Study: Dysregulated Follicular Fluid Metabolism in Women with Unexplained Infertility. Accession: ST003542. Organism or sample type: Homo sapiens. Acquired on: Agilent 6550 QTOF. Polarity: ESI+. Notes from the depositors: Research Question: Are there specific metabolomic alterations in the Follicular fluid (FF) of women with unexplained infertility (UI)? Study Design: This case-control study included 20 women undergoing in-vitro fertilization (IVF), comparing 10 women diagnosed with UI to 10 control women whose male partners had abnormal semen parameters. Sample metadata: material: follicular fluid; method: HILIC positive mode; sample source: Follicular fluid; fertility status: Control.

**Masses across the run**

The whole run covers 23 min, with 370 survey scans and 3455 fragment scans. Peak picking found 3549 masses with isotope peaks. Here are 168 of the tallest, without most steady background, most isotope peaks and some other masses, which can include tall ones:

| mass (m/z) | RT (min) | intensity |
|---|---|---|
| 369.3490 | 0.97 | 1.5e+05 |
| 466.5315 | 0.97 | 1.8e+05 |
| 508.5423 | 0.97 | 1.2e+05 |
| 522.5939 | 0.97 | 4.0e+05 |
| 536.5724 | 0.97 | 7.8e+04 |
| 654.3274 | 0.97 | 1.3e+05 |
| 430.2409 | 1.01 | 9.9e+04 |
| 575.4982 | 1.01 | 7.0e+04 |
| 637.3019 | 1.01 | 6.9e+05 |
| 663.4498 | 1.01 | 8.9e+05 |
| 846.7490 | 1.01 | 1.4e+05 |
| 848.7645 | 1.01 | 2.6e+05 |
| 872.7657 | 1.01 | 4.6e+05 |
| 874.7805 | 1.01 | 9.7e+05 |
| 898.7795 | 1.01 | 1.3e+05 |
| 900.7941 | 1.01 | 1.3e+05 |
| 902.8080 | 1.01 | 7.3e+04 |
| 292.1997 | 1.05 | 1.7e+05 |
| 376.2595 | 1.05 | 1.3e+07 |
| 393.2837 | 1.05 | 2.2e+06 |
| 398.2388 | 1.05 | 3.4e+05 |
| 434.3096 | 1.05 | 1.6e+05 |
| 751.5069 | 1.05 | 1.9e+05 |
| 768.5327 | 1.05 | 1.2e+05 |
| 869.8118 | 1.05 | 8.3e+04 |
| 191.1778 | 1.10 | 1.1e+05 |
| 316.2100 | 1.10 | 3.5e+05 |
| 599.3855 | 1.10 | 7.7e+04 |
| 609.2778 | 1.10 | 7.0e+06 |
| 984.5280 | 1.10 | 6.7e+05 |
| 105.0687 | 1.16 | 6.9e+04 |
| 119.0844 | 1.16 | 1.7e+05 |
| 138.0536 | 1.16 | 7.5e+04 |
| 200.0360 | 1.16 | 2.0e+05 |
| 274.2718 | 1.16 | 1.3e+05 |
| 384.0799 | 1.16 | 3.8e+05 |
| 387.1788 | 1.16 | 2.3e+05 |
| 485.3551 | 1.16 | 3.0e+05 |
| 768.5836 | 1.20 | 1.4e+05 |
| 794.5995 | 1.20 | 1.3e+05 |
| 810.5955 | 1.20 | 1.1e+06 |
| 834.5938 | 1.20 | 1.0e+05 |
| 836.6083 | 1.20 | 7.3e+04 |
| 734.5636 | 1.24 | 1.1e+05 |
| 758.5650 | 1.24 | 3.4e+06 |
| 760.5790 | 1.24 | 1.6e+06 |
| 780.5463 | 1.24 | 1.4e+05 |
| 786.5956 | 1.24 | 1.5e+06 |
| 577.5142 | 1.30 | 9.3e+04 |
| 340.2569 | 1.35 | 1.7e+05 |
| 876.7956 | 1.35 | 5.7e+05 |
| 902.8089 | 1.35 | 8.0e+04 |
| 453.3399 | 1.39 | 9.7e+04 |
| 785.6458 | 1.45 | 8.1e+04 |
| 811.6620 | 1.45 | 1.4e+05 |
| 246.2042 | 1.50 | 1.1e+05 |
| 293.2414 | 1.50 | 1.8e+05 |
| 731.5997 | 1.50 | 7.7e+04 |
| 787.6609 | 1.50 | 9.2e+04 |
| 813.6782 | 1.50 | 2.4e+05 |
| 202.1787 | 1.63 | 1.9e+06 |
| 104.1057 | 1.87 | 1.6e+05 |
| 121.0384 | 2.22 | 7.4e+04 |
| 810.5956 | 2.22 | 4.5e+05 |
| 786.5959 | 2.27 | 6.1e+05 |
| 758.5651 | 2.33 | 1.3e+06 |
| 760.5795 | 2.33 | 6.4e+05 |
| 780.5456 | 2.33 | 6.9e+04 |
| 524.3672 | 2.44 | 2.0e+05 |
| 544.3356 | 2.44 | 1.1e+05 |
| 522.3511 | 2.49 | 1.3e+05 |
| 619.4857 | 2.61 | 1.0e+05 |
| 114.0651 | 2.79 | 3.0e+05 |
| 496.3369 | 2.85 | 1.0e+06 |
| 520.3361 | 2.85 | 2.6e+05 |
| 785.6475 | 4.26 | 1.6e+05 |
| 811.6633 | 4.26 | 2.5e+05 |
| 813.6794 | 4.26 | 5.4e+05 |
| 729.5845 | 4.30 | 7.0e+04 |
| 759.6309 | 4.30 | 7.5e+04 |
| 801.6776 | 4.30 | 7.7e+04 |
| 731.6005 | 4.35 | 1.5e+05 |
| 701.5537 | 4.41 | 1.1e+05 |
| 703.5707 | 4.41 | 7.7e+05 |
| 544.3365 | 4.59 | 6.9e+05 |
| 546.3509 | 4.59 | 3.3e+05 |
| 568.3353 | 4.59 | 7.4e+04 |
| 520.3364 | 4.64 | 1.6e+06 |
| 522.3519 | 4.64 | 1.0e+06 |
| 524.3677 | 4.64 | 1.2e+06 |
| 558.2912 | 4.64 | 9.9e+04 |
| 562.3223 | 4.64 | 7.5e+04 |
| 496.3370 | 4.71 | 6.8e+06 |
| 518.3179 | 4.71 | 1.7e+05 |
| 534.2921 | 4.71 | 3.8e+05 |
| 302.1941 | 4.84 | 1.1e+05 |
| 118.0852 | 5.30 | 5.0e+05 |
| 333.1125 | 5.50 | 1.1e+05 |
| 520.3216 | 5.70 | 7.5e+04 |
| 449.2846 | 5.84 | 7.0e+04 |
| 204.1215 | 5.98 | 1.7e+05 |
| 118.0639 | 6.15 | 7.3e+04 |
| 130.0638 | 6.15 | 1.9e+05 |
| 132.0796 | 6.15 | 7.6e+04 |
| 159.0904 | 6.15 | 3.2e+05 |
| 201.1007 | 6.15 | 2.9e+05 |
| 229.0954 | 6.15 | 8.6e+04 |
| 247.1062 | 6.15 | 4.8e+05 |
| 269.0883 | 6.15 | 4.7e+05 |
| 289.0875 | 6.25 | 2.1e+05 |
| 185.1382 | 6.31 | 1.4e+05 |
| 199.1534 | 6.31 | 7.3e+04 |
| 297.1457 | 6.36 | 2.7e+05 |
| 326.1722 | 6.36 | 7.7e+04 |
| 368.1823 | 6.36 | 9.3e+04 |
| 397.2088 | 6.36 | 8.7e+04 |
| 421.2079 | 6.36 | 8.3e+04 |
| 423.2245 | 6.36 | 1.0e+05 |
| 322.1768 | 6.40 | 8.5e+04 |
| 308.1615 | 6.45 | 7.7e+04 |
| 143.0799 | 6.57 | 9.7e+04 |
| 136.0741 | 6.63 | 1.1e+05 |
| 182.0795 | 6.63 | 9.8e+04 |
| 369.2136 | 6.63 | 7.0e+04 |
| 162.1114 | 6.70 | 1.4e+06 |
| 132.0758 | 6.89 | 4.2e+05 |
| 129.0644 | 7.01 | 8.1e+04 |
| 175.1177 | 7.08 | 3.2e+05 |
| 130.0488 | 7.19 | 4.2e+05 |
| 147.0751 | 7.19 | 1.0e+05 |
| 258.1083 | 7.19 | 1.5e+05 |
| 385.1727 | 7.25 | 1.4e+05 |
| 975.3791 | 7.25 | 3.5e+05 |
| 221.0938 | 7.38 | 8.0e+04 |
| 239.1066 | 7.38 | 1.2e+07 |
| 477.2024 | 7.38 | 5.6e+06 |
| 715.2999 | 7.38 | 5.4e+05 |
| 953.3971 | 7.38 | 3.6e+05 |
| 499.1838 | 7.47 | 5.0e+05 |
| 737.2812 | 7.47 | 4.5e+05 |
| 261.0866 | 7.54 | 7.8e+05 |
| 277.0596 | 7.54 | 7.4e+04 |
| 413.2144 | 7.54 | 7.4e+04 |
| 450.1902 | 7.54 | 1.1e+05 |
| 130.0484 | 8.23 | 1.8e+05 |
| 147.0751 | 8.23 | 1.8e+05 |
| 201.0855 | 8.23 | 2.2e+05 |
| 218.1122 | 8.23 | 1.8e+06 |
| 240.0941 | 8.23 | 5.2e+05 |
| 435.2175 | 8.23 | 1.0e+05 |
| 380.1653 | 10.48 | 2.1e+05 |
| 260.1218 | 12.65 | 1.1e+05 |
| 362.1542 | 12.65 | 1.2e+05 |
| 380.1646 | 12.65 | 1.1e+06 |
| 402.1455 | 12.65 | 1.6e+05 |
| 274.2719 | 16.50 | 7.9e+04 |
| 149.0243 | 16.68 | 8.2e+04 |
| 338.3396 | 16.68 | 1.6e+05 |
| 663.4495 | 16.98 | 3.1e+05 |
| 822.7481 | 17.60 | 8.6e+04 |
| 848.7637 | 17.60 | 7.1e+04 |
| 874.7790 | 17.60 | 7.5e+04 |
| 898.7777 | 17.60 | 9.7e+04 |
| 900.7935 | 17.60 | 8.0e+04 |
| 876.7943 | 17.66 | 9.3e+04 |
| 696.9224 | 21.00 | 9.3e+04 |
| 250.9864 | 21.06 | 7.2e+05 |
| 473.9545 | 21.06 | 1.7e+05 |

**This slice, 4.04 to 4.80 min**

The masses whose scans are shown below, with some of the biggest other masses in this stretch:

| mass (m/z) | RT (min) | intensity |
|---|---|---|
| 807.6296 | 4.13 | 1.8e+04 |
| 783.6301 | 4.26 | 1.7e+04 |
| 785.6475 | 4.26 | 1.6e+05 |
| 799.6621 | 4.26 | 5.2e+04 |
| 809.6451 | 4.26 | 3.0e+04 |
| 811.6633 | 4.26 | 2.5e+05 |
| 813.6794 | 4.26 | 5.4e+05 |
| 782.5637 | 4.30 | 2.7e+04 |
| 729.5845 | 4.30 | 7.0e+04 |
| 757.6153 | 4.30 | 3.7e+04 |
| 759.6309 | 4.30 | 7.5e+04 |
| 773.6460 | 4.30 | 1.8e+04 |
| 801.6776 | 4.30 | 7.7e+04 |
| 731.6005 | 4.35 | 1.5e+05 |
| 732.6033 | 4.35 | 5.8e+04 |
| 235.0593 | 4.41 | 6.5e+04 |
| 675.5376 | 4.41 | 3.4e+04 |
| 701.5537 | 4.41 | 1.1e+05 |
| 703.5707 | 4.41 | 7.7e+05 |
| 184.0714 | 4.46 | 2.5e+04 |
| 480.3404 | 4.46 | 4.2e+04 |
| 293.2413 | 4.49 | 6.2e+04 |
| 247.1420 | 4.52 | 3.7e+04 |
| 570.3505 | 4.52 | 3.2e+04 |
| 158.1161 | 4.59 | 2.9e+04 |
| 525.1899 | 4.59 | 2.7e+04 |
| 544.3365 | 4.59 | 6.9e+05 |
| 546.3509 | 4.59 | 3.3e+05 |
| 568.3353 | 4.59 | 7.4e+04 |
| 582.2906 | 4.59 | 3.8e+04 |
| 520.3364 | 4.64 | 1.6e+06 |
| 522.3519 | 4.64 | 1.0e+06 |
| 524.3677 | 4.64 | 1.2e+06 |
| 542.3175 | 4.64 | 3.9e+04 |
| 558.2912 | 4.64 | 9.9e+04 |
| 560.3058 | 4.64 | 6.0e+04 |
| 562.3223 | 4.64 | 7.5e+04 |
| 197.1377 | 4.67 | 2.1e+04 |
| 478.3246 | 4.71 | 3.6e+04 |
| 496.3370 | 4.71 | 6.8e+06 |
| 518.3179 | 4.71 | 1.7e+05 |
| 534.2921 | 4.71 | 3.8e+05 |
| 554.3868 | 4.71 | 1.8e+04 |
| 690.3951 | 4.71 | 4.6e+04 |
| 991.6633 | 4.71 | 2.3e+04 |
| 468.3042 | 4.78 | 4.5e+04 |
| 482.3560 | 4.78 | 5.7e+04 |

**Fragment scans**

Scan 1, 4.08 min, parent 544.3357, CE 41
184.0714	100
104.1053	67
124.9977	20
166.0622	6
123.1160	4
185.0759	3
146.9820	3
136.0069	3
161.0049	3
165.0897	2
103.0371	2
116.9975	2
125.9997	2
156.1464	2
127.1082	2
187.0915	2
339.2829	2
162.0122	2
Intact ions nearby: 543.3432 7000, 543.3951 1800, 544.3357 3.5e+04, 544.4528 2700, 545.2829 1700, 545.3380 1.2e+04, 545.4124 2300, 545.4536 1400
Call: Probably LPC 20:4, C28H50NO7P, as [M+H]+. Confidence 0.76.
Peaks:
- 184.0714 = C5H15NO4P+
- 124.9977 = C2H6O4P+
- 104.1053 = C5H14NO+

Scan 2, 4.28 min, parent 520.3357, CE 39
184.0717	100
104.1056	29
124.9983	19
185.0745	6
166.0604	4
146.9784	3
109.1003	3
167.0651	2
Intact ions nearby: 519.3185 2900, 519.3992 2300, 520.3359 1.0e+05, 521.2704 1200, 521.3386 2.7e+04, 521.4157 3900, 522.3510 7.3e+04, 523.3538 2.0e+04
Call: Ion C26H51NO7P+, likely [M+H]+ of C26H50NO7P; structure open. Confidence 0.96. Likely class: Glycerophospholipids.
Peaks:
- 184.0717 = C5H15NO4P+
- 124.9983 = C2H6O4P+
- 104.1056 = C5H14NO+

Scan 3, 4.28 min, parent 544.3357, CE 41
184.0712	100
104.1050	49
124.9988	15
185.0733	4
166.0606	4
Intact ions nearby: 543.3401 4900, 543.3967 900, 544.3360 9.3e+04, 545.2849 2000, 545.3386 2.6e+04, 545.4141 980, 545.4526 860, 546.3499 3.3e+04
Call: [M+H]+ of LPC 20:4, C28H50NO7P (rule-based lipid annotation). Double-bond position and branching are not determined.
Peaks:
- 184.0712 = C5H15NO4P+
- 124.9988 = C2H6O4P+
- 104.1050 = C5H14NO+

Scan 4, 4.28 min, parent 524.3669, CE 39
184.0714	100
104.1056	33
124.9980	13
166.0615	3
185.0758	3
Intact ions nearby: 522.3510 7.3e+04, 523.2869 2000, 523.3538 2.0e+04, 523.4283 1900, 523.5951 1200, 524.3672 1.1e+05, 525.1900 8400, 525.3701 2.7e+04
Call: Lipid: LPC 18:0 (C26H54NO7P, [M+H]+). The spectrum gives chain length, not branching or attachment site.
Peaks:
- 184.0714 = C5H15NO4P+
- 124.9980 = C2H6O4P+
- 104.1056 = C5H14NO+

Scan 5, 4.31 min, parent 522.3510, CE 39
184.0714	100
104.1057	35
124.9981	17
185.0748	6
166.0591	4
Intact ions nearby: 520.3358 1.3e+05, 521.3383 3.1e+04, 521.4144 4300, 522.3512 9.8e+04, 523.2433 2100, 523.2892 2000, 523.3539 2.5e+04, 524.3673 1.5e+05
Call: Level 3: LPC 18:1 | C26H52NO7P | [M+H]+.
Peaks:
- 184.0714 = C5H15NO4P+
- 124.9981 = C2H6O4P+
- 104.1057 = C5H14NO+

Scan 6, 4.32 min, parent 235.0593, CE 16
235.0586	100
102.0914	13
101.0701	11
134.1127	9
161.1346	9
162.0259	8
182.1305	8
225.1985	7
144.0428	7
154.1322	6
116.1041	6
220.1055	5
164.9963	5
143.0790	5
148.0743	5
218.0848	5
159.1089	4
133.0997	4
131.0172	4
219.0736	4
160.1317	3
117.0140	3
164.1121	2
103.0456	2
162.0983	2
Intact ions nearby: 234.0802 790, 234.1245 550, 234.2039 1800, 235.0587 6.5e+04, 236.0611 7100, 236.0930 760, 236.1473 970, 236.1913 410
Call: Small ions: 101.0701 C4H9N2O+. No formula scored well. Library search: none.

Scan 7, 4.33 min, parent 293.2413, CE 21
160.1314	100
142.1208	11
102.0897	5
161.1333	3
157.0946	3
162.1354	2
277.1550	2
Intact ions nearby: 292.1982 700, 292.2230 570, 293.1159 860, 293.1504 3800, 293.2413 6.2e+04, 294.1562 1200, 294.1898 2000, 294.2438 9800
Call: Tentatively Edetol, CC(O)CN(CCN(CC(C)O)CC(C)O)CC(C)O (C14H32N2O4, [M+H]+). Confidence 0.52. Likely class: Organonitrogen compounds.
Peaks:
- 160.1314 = C8H18NO2+
- 142.1208 = C8H16NO+
- 102.0897 = C5H12NO+
Chance of each structure for C14H32N2O4 [M+H]+:
- Edetol, CC(O)CN(CCN(CC(C)O)CC(C)O)CC(C)O 52%
- other 48%

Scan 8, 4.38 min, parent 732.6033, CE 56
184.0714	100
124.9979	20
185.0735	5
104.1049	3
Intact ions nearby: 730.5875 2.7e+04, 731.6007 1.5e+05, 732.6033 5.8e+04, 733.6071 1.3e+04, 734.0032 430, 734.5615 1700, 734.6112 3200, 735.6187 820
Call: The ion is C41H84N2O6P+. Confidence 0.98. Likely class: Sphingolipids. What was isolated is the M+1 isotope of that ion.

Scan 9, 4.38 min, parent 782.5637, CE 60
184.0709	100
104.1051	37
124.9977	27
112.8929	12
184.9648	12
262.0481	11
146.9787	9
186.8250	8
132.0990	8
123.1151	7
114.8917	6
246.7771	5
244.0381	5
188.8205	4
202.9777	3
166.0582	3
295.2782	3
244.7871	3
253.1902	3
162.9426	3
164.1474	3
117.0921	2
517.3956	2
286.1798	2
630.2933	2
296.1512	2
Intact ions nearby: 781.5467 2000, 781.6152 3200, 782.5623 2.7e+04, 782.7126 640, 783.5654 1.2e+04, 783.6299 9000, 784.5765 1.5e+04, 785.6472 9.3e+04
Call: Probably PC O-36:5;O, C44H80NO8P, as [M+H]+. Confidence 0.74.
Peaks:
- 184.0709 = C5H15NO4P+
- 124.9977 = C2H6O4P+
- 123.1151 = C9H15+
- 104.1051 = C5H14NO+

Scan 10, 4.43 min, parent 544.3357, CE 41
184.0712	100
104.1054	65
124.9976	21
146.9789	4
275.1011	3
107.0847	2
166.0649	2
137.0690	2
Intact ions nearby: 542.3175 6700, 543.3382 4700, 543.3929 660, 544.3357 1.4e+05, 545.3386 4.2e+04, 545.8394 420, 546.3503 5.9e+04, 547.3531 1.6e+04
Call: Probably LPC 20:4, C28H50NO7P, as [M+H]+. Confidence 0.88.
Peaks:
- 184.0712 = C5H15NO4P+
- 124.9976 = C2H6O4P+
- 104.1054 = C5H14NO+

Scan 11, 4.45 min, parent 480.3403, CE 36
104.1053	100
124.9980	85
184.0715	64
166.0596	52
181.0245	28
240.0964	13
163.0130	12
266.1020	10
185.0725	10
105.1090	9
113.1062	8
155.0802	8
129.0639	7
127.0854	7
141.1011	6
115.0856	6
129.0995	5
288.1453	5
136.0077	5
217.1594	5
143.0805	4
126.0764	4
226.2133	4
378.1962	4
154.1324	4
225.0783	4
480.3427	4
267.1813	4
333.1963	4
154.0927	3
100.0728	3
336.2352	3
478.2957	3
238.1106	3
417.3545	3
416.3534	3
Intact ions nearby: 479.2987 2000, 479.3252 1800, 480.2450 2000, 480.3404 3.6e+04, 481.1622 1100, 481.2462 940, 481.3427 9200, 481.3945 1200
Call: Ion C24H51NO6P+, likely [M+H]+ of C24H50NO6P; structure open. Confidence 0.82. Likely class: Glycerophospholipids. This scan alone may not settle the call.
Peaks:
- 480.3427 = C24H51NO6P+ (precursor)
- 240.0964 = C8H19NO5P+
- 184.0715 = C5H15NO4P+
- 181.0245 = C5H10O5P+
- 166.0596 = C9H10O3+•
- 163.0130 = C5H8O4P+
- 124.9980 = C2H6O4P+
- 104.1053 = C5H14NO+

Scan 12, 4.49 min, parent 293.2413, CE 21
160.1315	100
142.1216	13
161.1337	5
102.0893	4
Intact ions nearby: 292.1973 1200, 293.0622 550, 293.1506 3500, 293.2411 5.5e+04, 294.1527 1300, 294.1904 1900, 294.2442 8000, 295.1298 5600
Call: Tentatively Edetol, CC(O)CN(CCN(CC(C)O)CC(C)O)CC(C)O (C14H32N2O4, [M+H]+). Confidence 0.53. Likely class: Organonitrogen compounds.
Peaks:
- 160.1315 = C8H18NO2+
- 142.1216 = C8H16NO+
Chance of each structure for C14H32N2O4 [M+H]+:
- Edetol, CC(O)CN(CCN(CC(C)O)CC(C)O)CC(C)O 53%
- other 47%

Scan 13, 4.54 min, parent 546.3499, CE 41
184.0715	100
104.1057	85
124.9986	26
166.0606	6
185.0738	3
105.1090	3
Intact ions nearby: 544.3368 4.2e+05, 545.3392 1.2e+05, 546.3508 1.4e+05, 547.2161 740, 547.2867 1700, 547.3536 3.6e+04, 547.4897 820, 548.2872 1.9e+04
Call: This mass peaks at the same time as that of scan 4, and together they fit one molecule, C26H54NO7P, as [M+H]+ there and [M+Na]+ here. That would make the ion C26H54NNaO7P+.
Peaks:
- 104.1057 = C5H14NO+

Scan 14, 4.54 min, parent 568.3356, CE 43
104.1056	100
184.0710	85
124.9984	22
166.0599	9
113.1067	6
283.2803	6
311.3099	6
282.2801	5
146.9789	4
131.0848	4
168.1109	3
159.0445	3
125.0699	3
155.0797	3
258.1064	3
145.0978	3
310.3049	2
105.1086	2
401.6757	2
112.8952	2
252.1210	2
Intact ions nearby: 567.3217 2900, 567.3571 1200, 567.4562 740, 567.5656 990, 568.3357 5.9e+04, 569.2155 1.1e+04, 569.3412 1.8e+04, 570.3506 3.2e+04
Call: Ion C30H51NO7P+, likely [M+H]+ of C30H50NO7P; structure open. Confidence 0.81. Likely class: Glycerophospholipids.
Peaks:
- 184.0710 = C5H15NO4P+
- 166.0599 = C5H13NO3P+
- 124.9984 = C2H6O4P+
- 104.1056 = C5H14NO+

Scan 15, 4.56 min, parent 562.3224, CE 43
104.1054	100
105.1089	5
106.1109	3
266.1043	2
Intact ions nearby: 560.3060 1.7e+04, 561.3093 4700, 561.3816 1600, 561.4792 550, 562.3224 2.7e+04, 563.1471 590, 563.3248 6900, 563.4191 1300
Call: This mass peaks at the same time as that of scan 4, and together they fit one molecule, C26H54NO7P, as [M+H]+ there and [M+K]+ here. A weak lead: LPC 18:0, C26H54NO7P, [M+K]+. This ion alone may not settle the call. Confidence 0.63.
Peaks:
- 104.1054 = C5H14NO+

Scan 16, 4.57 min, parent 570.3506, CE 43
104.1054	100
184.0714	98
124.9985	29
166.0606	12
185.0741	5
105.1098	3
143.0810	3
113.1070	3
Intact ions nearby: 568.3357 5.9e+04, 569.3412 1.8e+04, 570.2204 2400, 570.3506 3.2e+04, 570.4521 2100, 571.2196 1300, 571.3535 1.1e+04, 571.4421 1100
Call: Lipid: LPC 22:5 (C30H52NO7P, [M+H]+).
Peaks:
- 184.0714 = C5H15NO4P+
- 166.0606 = C5H13NO3P+
- 124.9985 = C2H6O4P+
- 104.1054 = C5H14NO+

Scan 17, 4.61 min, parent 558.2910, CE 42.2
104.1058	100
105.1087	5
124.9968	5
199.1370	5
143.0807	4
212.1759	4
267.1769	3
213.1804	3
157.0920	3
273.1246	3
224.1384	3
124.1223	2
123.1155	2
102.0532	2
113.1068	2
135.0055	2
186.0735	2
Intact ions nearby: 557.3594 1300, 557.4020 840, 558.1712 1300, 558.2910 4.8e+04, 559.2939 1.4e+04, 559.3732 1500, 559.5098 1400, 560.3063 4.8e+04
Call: This mass peaks at the same time as that of scan 2, and the two masses fit one molecule, C26H50NO7P, as [M+H]+ there and [M+K]+ here. Probably LPC 18:2, C26H50NO7P, as [M+K]+. This ion alone may not settle the call. Confidence 0.72.
Peaks:
- 104.1058 = C5H14NO+

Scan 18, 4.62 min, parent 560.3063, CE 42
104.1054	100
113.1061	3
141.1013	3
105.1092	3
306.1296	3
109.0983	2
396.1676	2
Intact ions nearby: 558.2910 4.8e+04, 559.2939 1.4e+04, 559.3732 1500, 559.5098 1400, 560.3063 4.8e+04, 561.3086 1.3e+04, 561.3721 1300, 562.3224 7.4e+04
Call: This mass peaks at the same time as that of scan 5, and the two masses fit one molecule, C26H52NO7P, as [M+H]+ there and [M+K]+ here. Probably LPC 18:1, C26H52NO7P, as [M+K]+. This ion alone may not settle the call. Confidence 0.83.
Peaks:
- 104.1054 = C5H14NO+

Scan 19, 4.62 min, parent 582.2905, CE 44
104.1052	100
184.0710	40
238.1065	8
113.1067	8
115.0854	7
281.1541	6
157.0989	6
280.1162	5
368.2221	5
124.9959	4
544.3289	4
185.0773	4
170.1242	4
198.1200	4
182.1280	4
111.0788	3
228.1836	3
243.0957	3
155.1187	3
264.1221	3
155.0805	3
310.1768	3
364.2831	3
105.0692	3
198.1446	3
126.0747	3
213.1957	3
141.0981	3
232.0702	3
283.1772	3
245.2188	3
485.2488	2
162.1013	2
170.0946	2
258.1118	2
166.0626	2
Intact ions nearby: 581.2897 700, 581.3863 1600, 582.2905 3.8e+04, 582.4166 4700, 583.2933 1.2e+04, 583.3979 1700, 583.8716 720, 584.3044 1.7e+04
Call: This mass peaks at the same time as that of scan 1, and the two masses fit one molecule, C28H50NO7P, as [M+H]+ there and [M+K]+ here. So this ion is probably C28H50KNO7P+.
Peaks:
- 157.0989 = C12H13+
- 104.1052 = C5H14NO+

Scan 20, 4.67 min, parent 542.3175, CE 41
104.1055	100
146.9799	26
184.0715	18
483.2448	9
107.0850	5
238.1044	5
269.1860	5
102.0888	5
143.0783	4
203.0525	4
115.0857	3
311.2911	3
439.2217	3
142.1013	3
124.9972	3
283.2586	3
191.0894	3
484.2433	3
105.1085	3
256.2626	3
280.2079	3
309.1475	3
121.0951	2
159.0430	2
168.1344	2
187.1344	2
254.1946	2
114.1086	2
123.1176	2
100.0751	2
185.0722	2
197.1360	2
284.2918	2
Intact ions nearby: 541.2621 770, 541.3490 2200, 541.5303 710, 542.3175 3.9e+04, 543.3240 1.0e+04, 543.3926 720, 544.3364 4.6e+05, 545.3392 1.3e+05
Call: Appears at about the same time as scan 17, and together they fit one molecule, C26H50NO7P, as [M+K]+ there and [M+Na]+ here. Probably LPC 18:2, C26H50NO7P, as [M+Na]+. Confidence 0.76.
Peaks:
- 269.1860 = C19H25O+
- 238.1044 = C12H16NO4+
- 146.9799 = C2H5NaO4P+
- 107.0850 = C8H11+
- 104.1055 = C5H14NO+

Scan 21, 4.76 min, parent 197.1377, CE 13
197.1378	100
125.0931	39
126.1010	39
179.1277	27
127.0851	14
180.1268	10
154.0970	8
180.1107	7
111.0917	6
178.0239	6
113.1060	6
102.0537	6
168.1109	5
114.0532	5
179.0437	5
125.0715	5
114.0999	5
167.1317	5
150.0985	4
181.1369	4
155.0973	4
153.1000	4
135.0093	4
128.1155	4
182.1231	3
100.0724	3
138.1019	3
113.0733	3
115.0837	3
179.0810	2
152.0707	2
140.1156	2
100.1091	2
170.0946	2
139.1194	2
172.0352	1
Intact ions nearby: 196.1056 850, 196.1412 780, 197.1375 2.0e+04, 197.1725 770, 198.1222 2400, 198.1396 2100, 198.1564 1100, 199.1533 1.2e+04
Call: Mass differences fit NH3 to 180.1107, H2O to 179.1277. Formula candidates: C9H17N4O+, score 0.73. The first would be C9H16N4O as [M+H]+. Under C9H17N4O+: assigned product ions: 180.1107 C9H14N3O+, 179.1277 C9H15N4+, 168.1109 C8H14N3O+, 153.1000 C8H13N2O+, 138.1019 C7H12N3+, 127.0851 C6H11N2O+, 126.1010 C6H12N3+, 113.1060 C6H13N2+. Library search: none.

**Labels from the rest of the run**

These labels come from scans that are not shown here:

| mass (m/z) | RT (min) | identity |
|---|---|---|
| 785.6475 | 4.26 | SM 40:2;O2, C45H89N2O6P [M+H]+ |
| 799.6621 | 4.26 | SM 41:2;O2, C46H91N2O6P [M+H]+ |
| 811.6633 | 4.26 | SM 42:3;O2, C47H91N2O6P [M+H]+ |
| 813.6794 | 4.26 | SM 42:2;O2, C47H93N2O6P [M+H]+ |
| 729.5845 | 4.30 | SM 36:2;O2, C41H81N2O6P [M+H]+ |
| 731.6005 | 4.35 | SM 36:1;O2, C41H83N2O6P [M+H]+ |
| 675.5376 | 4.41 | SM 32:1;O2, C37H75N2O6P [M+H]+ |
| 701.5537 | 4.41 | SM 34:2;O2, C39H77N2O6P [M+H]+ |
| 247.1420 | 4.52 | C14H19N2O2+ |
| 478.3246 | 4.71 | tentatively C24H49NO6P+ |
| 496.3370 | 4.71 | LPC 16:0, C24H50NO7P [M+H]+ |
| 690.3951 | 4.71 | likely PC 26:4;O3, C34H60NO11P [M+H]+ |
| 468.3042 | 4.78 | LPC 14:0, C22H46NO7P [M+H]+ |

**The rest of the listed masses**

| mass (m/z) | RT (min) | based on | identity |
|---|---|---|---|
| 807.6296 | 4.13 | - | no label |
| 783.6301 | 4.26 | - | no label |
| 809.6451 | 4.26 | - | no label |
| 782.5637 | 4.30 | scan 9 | likely PC O-36:5;O, C44H80NO8P [M+H]+ |
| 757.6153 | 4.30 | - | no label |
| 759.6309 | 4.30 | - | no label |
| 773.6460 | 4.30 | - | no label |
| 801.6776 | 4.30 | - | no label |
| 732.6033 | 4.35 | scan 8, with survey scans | probably an isotope peak of 731.6005 |
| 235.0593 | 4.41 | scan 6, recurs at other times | no label (perhaps background, or a peak's tail) |
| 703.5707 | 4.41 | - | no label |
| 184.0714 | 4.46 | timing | probably an in-source fragment of the molecule that gives 570.3505 (LPC 22:5) |
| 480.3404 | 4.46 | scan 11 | probably C24H50NO6P [M+H]+ |
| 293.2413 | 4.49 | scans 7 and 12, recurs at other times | tentatively Edetol, C14H32N2O4 [M+H]+, usually a lab contaminant (perhaps background, or a peak's tail) |
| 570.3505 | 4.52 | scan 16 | LPC 22:5, C30H52NO7P [M+H]+ |
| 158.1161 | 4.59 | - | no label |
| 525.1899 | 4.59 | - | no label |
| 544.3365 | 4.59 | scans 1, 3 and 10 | likely LPC 20:4, C28H50NO7P [M+H]+ |
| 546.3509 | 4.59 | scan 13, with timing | probably [M+Na]+ of the molecule that gives 524.3677 (LPC 18:0) |
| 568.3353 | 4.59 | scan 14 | probably C30H50NO7P [M+H]+ |
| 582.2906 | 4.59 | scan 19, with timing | probably [M+K]+ of the molecule that gives 544.3365 (likely LPC 20:4) |
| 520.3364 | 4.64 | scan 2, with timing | probably [M+H]+ of the molecule that gives 558.2912 (likely LPC 18:2) |
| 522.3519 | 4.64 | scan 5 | LPC 18:1, C26H52NO7P [M+H]+ |
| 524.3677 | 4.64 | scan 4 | LPC 18:0, C26H54NO7P [M+H]+ |
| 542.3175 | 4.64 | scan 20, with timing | probably [M+Na]+ of the molecule that gives 558.2912 (likely LPC 18:2) |
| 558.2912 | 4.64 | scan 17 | likely LPC 18:2, C26H50NO7P [M+K]+ |
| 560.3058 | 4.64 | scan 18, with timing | probably [M+K]+ of the molecule that gives 522.3519 (LPC 18:1) |
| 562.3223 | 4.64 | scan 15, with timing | probably [M+K]+ of the molecule that gives 524.3677 (LPC 18:0) |
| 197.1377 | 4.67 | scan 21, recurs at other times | no label (perhaps background, or a peak's tail) |
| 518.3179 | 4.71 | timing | probably [M+Na]+ of the molecule that gives 496.3370 (LPC 16:0) |
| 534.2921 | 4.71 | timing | probably [M+K]+ of the molecule that gives 496.3370 (LPC 16:0) |
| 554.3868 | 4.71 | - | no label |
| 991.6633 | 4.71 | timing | probably [2M+H]+ of the molecule that gives 496.3370 (LPC 16:0) |
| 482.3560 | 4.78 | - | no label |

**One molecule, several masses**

- At 4.52 min, 2 masses probably come from one molecule, LPC 22:5 (C30H52NO7P): 570.3505 [M+H]+ and 184.0714 fragment.
- At 4.59 min, 2 masses probably come from one molecule, likely LPC 20:4 (C28H50NO7P): 544.3365 [M+H]+ and 582.2906 [M+K]+.
- At 4.64 min, 3 masses probably come from one molecule, LPC 18:0 (C26H54NO7P): 524.3677 [M+H]+, 546.3509 [M+Na]+ and 562.3223 [M+K]+.
- At 4.64 min, 2 masses probably come from one molecule, LPC 18:1 (C26H52NO7P): 522.3519 [M+H]+ and 560.3058 [M+K]+.
- At 4.64 min, 3 masses probably come from one molecule, likely LPC 18:2 (C26H50NO7P): 558.2912 [M+K]+, 520.3364 [M+H]+ and 542.3175 [M+Na]+.
- At 4.71 min, 4 masses probably come from one molecule, LPC 16:0 (C24H50NO7P): 496.3370 [M+H]+, 518.3179 [M+Na]+, 534.2921 [M+K]+ and 991.6633 [2M+H]+.